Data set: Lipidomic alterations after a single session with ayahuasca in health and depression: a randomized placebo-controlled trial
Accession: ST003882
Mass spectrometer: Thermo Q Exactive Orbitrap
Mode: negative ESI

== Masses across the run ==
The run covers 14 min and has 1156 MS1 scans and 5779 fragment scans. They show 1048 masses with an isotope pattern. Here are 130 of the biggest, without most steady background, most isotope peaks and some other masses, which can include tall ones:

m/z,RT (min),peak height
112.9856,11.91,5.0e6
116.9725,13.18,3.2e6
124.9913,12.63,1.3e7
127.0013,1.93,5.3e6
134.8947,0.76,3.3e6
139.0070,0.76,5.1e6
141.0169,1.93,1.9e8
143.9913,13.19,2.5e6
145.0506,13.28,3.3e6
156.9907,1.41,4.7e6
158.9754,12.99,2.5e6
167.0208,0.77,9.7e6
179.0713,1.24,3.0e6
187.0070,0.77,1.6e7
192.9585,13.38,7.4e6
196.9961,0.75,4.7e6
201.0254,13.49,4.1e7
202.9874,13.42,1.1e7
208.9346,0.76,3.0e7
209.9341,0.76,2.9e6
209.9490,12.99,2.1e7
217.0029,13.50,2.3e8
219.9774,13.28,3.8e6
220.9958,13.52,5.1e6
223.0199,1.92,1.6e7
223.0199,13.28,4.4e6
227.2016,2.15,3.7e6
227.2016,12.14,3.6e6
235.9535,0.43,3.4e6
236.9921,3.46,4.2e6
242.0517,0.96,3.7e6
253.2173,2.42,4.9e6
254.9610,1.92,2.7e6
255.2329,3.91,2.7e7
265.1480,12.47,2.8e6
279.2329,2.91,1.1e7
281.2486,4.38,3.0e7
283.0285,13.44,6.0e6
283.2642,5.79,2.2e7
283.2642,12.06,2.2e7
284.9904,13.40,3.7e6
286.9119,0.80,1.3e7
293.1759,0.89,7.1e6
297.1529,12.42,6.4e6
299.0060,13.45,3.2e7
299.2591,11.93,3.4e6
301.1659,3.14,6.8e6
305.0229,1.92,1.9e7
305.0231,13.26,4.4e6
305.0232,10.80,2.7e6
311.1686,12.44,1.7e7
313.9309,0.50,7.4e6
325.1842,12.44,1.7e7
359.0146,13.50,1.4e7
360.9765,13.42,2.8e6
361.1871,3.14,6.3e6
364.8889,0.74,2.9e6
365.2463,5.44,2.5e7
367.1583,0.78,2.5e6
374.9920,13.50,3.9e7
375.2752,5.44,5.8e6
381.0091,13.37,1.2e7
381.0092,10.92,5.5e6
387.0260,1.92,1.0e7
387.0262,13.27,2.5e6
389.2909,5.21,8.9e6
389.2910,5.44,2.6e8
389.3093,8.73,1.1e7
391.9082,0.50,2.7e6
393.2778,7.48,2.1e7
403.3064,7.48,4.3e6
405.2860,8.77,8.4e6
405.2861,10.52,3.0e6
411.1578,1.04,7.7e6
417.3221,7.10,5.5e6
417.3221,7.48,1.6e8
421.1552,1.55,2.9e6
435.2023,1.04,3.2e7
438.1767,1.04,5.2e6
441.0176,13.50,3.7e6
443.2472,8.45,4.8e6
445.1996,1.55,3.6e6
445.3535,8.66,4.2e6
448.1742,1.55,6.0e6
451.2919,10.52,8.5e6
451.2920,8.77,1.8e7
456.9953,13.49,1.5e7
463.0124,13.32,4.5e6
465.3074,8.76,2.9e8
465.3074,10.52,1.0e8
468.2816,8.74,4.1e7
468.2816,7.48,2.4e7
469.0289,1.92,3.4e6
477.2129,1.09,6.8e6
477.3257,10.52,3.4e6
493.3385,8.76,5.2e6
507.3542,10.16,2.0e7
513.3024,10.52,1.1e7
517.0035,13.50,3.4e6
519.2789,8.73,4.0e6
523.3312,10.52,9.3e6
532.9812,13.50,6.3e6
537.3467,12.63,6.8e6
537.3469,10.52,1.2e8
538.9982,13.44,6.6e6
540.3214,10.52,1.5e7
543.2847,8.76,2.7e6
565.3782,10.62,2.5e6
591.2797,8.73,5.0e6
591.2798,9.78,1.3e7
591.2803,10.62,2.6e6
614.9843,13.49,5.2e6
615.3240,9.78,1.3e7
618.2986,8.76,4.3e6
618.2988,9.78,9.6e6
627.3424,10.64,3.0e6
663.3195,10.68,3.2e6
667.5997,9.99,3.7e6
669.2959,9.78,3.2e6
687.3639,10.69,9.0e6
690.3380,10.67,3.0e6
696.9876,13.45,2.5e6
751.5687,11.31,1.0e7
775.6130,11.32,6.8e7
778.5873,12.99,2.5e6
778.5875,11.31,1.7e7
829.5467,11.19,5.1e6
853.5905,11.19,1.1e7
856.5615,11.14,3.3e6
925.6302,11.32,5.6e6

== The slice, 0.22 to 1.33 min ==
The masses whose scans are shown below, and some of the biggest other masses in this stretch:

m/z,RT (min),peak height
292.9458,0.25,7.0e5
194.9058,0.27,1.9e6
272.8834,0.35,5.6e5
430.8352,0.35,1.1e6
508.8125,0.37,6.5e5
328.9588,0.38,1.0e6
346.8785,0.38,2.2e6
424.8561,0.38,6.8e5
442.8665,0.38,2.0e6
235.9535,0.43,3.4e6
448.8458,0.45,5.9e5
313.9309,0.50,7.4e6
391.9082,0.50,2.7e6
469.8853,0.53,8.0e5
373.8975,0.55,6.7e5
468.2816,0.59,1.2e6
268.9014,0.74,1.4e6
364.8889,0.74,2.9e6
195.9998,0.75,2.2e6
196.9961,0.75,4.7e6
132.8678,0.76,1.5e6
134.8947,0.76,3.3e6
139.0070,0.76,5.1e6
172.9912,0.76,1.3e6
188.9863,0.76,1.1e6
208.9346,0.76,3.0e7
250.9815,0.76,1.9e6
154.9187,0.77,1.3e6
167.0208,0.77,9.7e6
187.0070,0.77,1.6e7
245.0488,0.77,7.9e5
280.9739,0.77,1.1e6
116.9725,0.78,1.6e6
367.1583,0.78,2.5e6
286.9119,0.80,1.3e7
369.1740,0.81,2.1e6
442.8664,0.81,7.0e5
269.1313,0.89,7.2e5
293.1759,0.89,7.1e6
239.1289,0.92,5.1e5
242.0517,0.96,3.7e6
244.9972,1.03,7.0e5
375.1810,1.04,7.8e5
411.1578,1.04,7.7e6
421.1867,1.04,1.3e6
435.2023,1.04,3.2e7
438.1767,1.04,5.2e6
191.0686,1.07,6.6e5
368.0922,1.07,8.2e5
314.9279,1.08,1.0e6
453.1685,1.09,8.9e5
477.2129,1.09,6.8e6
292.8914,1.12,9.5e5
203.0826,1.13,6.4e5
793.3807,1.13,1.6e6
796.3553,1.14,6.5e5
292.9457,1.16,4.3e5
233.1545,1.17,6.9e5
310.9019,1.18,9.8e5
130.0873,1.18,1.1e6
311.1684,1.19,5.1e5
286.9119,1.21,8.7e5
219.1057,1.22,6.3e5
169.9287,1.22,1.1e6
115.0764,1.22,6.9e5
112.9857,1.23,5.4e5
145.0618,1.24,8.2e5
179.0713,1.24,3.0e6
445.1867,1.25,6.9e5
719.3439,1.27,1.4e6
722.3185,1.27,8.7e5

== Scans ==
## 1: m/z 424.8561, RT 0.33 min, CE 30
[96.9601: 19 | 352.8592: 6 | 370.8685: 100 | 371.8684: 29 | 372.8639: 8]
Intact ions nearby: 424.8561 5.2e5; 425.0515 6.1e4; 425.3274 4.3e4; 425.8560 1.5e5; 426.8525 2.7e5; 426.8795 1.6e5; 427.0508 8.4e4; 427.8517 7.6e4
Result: Reads as inorganic or metal-containing ion. Estimated probability 0.80.

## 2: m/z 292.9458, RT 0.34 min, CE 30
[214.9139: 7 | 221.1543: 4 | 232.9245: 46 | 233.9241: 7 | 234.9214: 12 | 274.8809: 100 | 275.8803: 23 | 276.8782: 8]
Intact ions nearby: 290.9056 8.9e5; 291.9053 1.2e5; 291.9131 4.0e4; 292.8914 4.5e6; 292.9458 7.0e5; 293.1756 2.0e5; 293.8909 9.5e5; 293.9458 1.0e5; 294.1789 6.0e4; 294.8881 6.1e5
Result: Reads as inorganic or metal-containing ion. Estimated probability 0.80. The spectrum may be mixed.

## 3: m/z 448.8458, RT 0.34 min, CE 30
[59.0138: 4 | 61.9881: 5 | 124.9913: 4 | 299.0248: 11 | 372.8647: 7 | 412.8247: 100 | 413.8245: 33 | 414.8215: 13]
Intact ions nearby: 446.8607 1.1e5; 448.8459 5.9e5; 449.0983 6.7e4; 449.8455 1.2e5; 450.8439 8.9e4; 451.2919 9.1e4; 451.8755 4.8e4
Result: Reads as inorganic or metal-containing ion. Estimated probability 0.80.

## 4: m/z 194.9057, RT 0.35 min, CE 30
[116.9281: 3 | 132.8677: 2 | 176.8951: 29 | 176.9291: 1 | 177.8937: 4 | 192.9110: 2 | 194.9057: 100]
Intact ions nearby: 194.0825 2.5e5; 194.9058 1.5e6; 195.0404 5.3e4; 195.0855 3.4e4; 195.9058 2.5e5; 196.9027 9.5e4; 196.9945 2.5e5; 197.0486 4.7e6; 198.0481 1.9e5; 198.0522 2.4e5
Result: Reads as inorganic or metal-containing ion. Estimated probability 0.80.

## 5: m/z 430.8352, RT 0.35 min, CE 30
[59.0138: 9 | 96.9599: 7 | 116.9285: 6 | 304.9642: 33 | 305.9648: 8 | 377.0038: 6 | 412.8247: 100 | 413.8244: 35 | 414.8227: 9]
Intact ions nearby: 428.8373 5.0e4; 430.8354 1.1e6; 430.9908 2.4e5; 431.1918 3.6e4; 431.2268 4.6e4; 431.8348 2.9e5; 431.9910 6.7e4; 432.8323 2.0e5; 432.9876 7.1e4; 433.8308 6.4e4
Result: Reads as inorganic or metal-containing ion. Estimated probability 0.80.

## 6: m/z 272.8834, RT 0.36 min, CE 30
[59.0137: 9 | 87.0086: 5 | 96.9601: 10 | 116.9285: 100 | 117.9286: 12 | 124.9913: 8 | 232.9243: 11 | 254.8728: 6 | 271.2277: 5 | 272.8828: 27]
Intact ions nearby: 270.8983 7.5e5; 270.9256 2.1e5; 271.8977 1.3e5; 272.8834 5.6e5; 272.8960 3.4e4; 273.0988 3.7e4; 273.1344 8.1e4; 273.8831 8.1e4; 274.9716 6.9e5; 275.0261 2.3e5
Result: Reads as inorganic or metal-containing ion. Estimated probability 0.80.

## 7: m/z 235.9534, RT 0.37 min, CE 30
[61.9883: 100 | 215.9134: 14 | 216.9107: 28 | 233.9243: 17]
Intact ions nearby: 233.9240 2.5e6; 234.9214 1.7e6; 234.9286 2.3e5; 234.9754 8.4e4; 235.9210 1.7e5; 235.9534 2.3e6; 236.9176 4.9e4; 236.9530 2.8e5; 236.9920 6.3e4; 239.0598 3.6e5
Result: Reads as inorganic or metal-containing ion. Estimated probability 0.80.

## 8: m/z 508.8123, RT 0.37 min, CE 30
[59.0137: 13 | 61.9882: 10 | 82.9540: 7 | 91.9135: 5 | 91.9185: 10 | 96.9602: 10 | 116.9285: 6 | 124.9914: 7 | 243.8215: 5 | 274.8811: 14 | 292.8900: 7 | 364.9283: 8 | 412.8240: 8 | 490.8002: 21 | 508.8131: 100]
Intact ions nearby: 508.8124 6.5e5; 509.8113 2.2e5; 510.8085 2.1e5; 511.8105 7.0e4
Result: Reads as inorganic or metal-containing ion. Estimated probability 0.80.

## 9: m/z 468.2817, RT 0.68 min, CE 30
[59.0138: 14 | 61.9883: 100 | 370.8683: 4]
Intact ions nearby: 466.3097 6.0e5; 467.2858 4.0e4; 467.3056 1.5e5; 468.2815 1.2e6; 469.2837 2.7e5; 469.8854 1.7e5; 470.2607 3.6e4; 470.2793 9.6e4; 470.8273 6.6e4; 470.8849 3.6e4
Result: Precursor ion composition C21H42NO10-; no structure assigned.

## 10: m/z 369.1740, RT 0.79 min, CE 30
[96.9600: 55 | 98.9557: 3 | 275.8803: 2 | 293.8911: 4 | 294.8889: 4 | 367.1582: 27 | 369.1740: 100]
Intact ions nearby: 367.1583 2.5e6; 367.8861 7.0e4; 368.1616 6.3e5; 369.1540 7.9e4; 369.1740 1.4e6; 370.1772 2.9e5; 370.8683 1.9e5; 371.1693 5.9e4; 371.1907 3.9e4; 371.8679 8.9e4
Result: C19H29O5S-; most likely C19H30O5S as [M-H]-. No structure assigned. Estimated probability 0.94.

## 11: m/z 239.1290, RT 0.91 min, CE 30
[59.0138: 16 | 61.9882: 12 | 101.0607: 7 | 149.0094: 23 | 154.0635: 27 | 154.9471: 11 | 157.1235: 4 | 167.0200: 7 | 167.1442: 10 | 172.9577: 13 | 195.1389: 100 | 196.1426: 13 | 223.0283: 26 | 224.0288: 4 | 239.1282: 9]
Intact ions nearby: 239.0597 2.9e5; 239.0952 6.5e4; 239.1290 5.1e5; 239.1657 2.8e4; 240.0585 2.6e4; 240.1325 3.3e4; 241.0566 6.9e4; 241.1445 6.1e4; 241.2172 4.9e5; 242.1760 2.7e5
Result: Assigned ions: 195.1389 C12H19O2-, 167.1442 C11H19O-, 59.0138 C2H3O2-. The ion is C13H19O4-. Estimated probability 0.98.

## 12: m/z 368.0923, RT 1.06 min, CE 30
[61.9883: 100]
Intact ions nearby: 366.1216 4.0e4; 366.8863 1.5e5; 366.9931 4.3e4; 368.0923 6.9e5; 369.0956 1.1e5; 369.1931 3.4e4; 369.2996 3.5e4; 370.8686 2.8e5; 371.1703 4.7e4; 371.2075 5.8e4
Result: Candidate ion formulas, none certain: C23H14NO4- 0.23.

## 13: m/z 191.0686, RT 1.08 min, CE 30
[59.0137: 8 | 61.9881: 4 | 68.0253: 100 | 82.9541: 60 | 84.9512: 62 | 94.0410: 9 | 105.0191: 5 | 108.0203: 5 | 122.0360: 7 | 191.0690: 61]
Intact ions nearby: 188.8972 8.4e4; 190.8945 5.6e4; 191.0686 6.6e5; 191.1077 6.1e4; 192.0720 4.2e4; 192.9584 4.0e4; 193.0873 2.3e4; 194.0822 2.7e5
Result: Small ions: 122.0360 C5H4N3O-, 105.0191 C3H5O4-, 94.0410 C4H4N3-, 68.0253 C2H2N3-, 59.0137 C2H3O2-.

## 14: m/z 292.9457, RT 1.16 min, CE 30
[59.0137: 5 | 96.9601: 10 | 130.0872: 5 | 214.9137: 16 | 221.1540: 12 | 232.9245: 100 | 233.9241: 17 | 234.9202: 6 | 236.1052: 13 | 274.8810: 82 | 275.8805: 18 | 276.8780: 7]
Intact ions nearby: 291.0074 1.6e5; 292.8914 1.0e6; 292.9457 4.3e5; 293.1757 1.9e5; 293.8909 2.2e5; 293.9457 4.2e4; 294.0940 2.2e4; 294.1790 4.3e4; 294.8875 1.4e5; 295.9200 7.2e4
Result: Reads as inorganic or metal-containing ion. Estimated probability 0.80. The spectrum may be mixed.

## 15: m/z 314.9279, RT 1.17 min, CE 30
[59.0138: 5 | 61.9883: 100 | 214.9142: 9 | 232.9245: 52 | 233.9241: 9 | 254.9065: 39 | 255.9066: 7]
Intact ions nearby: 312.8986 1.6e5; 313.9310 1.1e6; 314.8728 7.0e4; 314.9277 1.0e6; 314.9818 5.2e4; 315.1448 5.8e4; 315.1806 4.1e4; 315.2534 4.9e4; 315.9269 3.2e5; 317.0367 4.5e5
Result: Reads as inorganic or metal-containing ion. Estimated probability 0.80.

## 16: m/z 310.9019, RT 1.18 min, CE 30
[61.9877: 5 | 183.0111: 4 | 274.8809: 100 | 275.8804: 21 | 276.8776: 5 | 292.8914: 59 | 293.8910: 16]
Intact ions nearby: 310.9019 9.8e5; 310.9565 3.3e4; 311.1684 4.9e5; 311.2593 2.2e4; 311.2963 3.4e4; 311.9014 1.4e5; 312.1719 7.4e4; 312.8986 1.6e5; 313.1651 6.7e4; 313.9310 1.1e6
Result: Reads as inorganic or metal-containing ion. Estimated probability 0.80.

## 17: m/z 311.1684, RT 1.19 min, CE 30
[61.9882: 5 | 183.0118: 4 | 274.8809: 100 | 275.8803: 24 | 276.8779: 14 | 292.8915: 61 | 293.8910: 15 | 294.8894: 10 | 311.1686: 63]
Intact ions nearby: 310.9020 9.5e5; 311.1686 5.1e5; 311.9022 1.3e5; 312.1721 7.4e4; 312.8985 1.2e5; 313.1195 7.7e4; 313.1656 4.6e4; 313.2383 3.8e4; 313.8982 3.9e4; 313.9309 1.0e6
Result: C17H27O3S-; most likely C17H28O3S as [M-H]-. No structure assigned. Much of the strong signal is not assigned to this ion. The spectrum may be mixed.

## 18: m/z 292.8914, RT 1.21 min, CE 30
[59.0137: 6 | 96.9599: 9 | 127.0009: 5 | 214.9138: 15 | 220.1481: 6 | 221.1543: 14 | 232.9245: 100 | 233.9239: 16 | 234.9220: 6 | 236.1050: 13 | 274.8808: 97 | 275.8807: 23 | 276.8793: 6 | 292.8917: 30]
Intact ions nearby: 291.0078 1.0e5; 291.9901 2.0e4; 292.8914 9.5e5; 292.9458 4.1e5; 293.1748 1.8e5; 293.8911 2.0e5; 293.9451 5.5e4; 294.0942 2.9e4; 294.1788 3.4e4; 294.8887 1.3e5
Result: Reads as inorganic or metal-containing ion. Estimated probability 0.80.

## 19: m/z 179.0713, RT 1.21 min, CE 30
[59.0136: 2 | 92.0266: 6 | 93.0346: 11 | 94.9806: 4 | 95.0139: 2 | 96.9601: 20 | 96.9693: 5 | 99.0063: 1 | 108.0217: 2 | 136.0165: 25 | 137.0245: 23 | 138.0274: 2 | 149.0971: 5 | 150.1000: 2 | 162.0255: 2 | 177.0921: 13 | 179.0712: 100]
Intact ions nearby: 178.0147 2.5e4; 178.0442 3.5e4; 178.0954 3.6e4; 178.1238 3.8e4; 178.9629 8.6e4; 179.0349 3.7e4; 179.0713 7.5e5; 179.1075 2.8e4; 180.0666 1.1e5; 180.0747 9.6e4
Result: Precursor loses C3H6 to 137.0245. Fragments: 137.0245 C7H5O3-, 95.0139 C5H3O2-, 93.0346 C6H5O-, 59.0136 C2H3O2-. [M-H]- of C10H12O3; a weak lead is Propylparaben, CCCOC(=O)c1ccc(O)cc1 or something close to it. Estimated probability 0.57. Likely class: Benzene and substituted derivatives.
Structure candidates for C10H12O3 [M-H]-, most likely first:
- Propylparaben, CCCOC(=O)c1ccc(O)cc1, p=0.46
- Propyl 2-furanacrylate, CCCOC(=O)C=Cc1ccco1, p=0.29
- Isopropylparaben, CC(C)OC(=O)c1ccc(O)cc1, p=0.16
- none of these, p=0.09

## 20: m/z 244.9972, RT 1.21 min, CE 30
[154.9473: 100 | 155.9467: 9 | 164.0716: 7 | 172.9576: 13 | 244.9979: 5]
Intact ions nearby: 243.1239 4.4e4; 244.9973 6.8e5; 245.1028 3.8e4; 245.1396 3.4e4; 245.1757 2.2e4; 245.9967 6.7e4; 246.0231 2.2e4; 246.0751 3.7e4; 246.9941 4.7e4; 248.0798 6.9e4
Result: Reads as inorganic or metal-containing ion. Estimated probability 0.80.

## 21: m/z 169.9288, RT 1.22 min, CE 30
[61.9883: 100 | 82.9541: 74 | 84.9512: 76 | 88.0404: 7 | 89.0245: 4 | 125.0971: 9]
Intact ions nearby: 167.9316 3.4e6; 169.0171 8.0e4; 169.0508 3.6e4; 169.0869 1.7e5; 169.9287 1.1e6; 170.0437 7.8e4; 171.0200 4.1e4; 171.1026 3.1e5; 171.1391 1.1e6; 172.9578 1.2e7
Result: No annotation.

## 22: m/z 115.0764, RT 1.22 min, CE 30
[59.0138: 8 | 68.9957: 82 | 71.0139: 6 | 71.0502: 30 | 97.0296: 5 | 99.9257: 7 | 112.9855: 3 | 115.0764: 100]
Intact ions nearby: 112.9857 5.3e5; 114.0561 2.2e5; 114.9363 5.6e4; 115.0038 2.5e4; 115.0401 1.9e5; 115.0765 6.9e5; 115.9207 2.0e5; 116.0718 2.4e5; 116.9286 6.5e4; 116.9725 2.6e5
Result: C6H11O2-; most likely C6H12O2 as [M-H]-. No structure assigned.

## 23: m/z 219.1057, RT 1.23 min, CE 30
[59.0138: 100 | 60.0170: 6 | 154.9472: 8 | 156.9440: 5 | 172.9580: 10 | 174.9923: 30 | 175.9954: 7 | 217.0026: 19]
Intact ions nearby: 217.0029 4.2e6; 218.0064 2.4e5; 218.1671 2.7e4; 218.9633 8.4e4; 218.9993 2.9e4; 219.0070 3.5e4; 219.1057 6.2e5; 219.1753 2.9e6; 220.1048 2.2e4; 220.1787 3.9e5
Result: Small ions: 59.0138 C2H3O2-. Candidate ion formulas, none certain: C10H19O3S- 0.08. The spectrum may be mixed.

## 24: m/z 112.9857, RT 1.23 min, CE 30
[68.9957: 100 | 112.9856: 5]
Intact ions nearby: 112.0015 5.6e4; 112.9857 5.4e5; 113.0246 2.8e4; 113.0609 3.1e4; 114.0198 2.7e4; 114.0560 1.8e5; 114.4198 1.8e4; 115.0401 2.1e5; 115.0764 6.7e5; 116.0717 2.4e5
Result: Precursor loses CO2 to 68.9957. [M-H]- of C2HF3O2, probably Trifluoroacetic acid, O=C(O)C(F)(F)F. A better scan would help confirm this. Estimated probability 0.77.
Structure candidates for C2HF3O2 [M-H]-, most likely first:
- Trifluoroacetic acid, O=C(O)C(F)(F)F, p=0.77
- none of these, p=0.23

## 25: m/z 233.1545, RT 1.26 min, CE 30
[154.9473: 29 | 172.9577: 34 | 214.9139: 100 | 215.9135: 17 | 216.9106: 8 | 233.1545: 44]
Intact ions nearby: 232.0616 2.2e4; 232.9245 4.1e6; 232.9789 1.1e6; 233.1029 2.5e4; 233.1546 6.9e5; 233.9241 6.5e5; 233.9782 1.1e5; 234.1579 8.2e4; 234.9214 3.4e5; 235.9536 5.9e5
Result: Reads as inorganic or metal-containing ion. Estimated probability 0.80. The spectrum may be mixed.

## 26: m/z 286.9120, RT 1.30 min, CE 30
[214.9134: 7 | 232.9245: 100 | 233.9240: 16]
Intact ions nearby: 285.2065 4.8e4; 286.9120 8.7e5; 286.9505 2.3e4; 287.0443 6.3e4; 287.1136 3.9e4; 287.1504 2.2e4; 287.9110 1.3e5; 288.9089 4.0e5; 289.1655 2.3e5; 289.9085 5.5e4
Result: Reads as inorganic or metal-containing ion. Estimated probability 0.80.

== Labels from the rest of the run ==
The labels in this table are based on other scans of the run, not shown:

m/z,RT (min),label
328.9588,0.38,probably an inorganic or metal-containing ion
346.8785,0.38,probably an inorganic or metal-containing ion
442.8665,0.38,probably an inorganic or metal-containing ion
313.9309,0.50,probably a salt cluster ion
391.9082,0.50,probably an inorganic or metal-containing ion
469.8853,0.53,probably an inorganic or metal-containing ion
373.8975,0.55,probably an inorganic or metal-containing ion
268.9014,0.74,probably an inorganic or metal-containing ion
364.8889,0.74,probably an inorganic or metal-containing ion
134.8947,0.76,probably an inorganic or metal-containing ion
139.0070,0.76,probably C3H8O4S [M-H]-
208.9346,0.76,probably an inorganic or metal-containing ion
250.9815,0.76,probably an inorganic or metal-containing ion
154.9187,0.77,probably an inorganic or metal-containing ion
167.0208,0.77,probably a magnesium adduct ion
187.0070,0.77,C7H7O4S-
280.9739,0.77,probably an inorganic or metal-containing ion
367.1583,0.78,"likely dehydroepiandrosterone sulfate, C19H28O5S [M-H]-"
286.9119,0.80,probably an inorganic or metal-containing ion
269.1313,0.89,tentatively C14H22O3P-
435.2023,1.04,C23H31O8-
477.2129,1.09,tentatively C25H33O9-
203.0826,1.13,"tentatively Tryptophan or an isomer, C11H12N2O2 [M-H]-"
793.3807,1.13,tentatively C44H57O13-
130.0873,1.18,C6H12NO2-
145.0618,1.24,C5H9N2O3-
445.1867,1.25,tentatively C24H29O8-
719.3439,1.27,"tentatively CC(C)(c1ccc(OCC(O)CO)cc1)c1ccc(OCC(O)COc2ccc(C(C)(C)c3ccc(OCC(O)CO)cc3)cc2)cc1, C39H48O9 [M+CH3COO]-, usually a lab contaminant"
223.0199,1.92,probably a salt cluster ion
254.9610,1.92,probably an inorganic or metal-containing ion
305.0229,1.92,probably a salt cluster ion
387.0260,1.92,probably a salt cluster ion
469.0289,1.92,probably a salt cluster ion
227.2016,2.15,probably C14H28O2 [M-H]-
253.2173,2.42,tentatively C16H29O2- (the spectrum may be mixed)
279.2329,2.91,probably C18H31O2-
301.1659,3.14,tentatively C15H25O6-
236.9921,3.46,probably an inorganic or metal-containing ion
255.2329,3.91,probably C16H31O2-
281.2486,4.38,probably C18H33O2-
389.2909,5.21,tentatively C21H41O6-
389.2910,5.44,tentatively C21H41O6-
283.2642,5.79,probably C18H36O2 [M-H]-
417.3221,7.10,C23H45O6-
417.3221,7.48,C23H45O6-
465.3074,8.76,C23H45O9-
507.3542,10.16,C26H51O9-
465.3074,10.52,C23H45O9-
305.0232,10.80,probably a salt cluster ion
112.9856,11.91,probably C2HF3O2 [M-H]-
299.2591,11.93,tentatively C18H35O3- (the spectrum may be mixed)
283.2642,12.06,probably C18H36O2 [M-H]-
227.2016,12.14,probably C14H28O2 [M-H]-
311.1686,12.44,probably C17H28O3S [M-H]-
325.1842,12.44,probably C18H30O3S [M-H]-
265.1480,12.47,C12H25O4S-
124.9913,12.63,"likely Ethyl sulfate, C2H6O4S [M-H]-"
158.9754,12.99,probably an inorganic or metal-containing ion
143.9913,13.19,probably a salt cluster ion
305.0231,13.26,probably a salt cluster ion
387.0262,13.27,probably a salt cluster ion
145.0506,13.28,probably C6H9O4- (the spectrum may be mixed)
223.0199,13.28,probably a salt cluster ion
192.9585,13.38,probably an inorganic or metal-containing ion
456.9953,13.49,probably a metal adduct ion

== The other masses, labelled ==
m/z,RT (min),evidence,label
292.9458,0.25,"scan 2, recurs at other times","probably an inorganic or metal-containing ion (perhaps background, or a peak's tail)"
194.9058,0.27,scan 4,probably an inorganic or metal-containing ion
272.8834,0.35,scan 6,probably an inorganic or metal-containing ion
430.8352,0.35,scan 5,probably an inorganic or metal-containing ion
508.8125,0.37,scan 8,probably an inorganic or metal-containing ion
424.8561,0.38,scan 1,probably an inorganic or metal-containing ion
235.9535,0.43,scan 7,probably an inorganic or metal-containing ion
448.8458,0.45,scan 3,probably an inorganic or metal-containing ion
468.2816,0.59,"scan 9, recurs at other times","C21H42NO10- (perhaps background, or a peak's tail)"
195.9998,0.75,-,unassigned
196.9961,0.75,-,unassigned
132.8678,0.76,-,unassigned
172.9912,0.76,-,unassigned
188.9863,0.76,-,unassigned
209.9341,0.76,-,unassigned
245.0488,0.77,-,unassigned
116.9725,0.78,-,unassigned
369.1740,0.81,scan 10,probably C19H30O5S [M-H]-
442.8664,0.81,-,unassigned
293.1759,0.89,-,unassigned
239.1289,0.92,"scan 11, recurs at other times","C13H19O4- (perhaps background, or a peak's tail)"
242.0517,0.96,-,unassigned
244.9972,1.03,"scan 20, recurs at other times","probably an inorganic or metal-containing ion (perhaps background, or a peak's tail)"
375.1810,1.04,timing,probably [M-H]- of the molecule that gives 435.2023 (C21H28O6)
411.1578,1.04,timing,probably [M+Cl]- of the molecule that gives 435.2023 (C21H28O6)
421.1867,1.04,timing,probably [M+HCOO]- of the molecule that gives 435.2023 (C21H28O6)
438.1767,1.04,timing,probably [M+NO3]- of the molecule that gives 435.2023 (C21H28O6)
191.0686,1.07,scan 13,unassigned
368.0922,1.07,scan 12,unassigned
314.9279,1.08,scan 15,probably an inorganic or metal-containing ion
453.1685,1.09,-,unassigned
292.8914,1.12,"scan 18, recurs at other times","probably an inorganic or metal-containing ion (perhaps background, or a peak's tail)"
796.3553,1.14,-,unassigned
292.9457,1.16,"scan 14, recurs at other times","probably an inorganic or metal-containing ion (perhaps background, or a peak's tail)"
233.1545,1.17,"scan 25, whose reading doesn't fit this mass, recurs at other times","unassigned (perhaps background, or a peak's tail)"
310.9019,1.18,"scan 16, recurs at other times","probably an inorganic or metal-containing ion (perhaps background, or a peak's tail)"
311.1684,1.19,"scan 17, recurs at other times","probably C17H28O3S [M-H]- (the spectrum may be mixed) (perhaps background, or a peak's tail)"
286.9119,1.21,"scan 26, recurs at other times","probably an inorganic or metal-containing ion (perhaps background, or a peak's tail)"
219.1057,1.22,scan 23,unassigned
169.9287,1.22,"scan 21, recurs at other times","unassigned (perhaps background, or a peak's tail)"
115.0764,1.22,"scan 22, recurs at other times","probably C6H12O2 [M-H]- (perhaps background, or a peak's tail)"
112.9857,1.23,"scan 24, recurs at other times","likely Trifluoroacetic acid, C2HF3O2 [M-H]-, usually a lab contaminant (perhaps background, or a peak's tail)"
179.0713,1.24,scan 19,"tentatively Propylparaben or an isomer, C10H12O3 [M-H]-"
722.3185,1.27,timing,"probably [M+NO3]- of the molecule that gives 719.3439 (C39H48O9), usually a lab contaminant"
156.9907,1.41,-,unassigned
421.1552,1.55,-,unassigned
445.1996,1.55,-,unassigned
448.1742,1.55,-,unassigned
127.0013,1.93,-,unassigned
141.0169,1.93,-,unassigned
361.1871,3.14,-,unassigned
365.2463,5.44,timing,probably [M+Cl]- of the molecule that gives 389.2910 (tentatively C19H38O4)
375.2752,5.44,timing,probably [M+HCOO]- of the molecule that gives 389.2910 (tentatively C19H38O4)
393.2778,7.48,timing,probably [M+Cl]- of the molecule that gives 417.3221 (C21H42O4)
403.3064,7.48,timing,probably [M+HCOO]- of the molecule that gives 417.3221 (C21H42O4)
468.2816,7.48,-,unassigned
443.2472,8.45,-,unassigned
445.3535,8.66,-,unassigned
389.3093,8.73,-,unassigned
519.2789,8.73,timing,probably [M+CF3COO]- of the molecule that gives 465.3074 (C21H42O7)
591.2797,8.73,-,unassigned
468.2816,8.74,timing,probably [M+NO3]- of the molecule that gives 465.3074 (C21H42O7)
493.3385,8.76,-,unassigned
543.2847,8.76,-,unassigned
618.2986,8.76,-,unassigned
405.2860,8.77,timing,probably [M-H]- of the molecule that gives 465.3074 (C21H42O7)
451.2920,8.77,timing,probably [M+HCOO]- of the molecule that gives 465.3074 (C21H42O7)
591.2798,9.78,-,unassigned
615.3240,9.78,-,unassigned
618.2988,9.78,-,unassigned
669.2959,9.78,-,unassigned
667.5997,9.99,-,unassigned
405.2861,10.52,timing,probably [M-H]- of the molecule that gives 465.3074 (C21H42O7)
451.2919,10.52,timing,probably [M+HCOO]- of the molecule that gives 465.3074 (C21H42O7)
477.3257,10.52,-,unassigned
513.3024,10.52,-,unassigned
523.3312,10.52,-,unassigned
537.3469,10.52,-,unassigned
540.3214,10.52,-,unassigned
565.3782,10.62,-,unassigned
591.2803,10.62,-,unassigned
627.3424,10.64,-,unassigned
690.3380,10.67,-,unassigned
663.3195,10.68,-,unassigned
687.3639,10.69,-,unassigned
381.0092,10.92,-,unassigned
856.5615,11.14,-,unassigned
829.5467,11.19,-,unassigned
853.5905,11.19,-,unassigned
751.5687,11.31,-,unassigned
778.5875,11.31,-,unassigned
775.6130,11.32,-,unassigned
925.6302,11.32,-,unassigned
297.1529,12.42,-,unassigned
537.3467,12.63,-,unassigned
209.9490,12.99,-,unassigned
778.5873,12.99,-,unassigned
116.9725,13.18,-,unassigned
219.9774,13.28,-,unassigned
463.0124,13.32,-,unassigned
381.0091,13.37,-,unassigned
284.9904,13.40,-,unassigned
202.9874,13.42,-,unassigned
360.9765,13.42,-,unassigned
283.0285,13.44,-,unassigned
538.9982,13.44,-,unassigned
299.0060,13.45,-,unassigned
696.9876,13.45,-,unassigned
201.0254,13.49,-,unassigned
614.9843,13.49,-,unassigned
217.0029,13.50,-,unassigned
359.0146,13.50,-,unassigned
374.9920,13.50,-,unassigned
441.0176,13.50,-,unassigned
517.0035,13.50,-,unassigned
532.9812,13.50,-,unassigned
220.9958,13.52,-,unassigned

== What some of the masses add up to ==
- At 1.04 min, 5 masses probably come from one molecule, C21H28O6: 435.2023 [M+CH3COO]-, 375.1810 [M-H]-, 421.1867 [M+HCOO]-, 411.1578 [M+Cl]- and 438.1767 [M+NO3]-.
- At 1.27 min, 2 masses probably come from one molecule, tentatively CC(C)(c1ccc(OCC(O)CO)cc1)c1ccc(OCC(O)COc2ccc(C(C)(C)c3ccc(OCC(O)CO)cc3)cc2)cc1 (C39H48O9), usually a lab contaminant: 719.3439 [M+CH3COO]- and 722.3185 [M+NO3]-.
- At 5.44 min, 3 masses probably come from one molecule, C19H38O4: 389.2910 [M+CH3COO]-, 375.2752 [M+HCOO]- and 365.2463 [M+Cl]-.
- At 7.48 min, 3 masses probably come from one molecule, C21H42O4: 417.3221 [M+CH3COO]-, 403.3064 [M+HCOO]- and 393.2778 [M+Cl]-.
- At 8.76 min, 5 masses probably come from one molecule, C21H42O7: 465.3074 [M+CH3COO]-, 405.2860 [M-H]-, 451.2920 [M+HCOO]-, 468.2816 [M+NO3]- and 519.2789 [M+CF3COO]-.
- At 10.52 min, 3 masses probably come from one molecule, C21H42O7: 465.3074 [M+CH3COO]-, 405.2861 [M-H]- and 451.2919 [M+HCOO]-.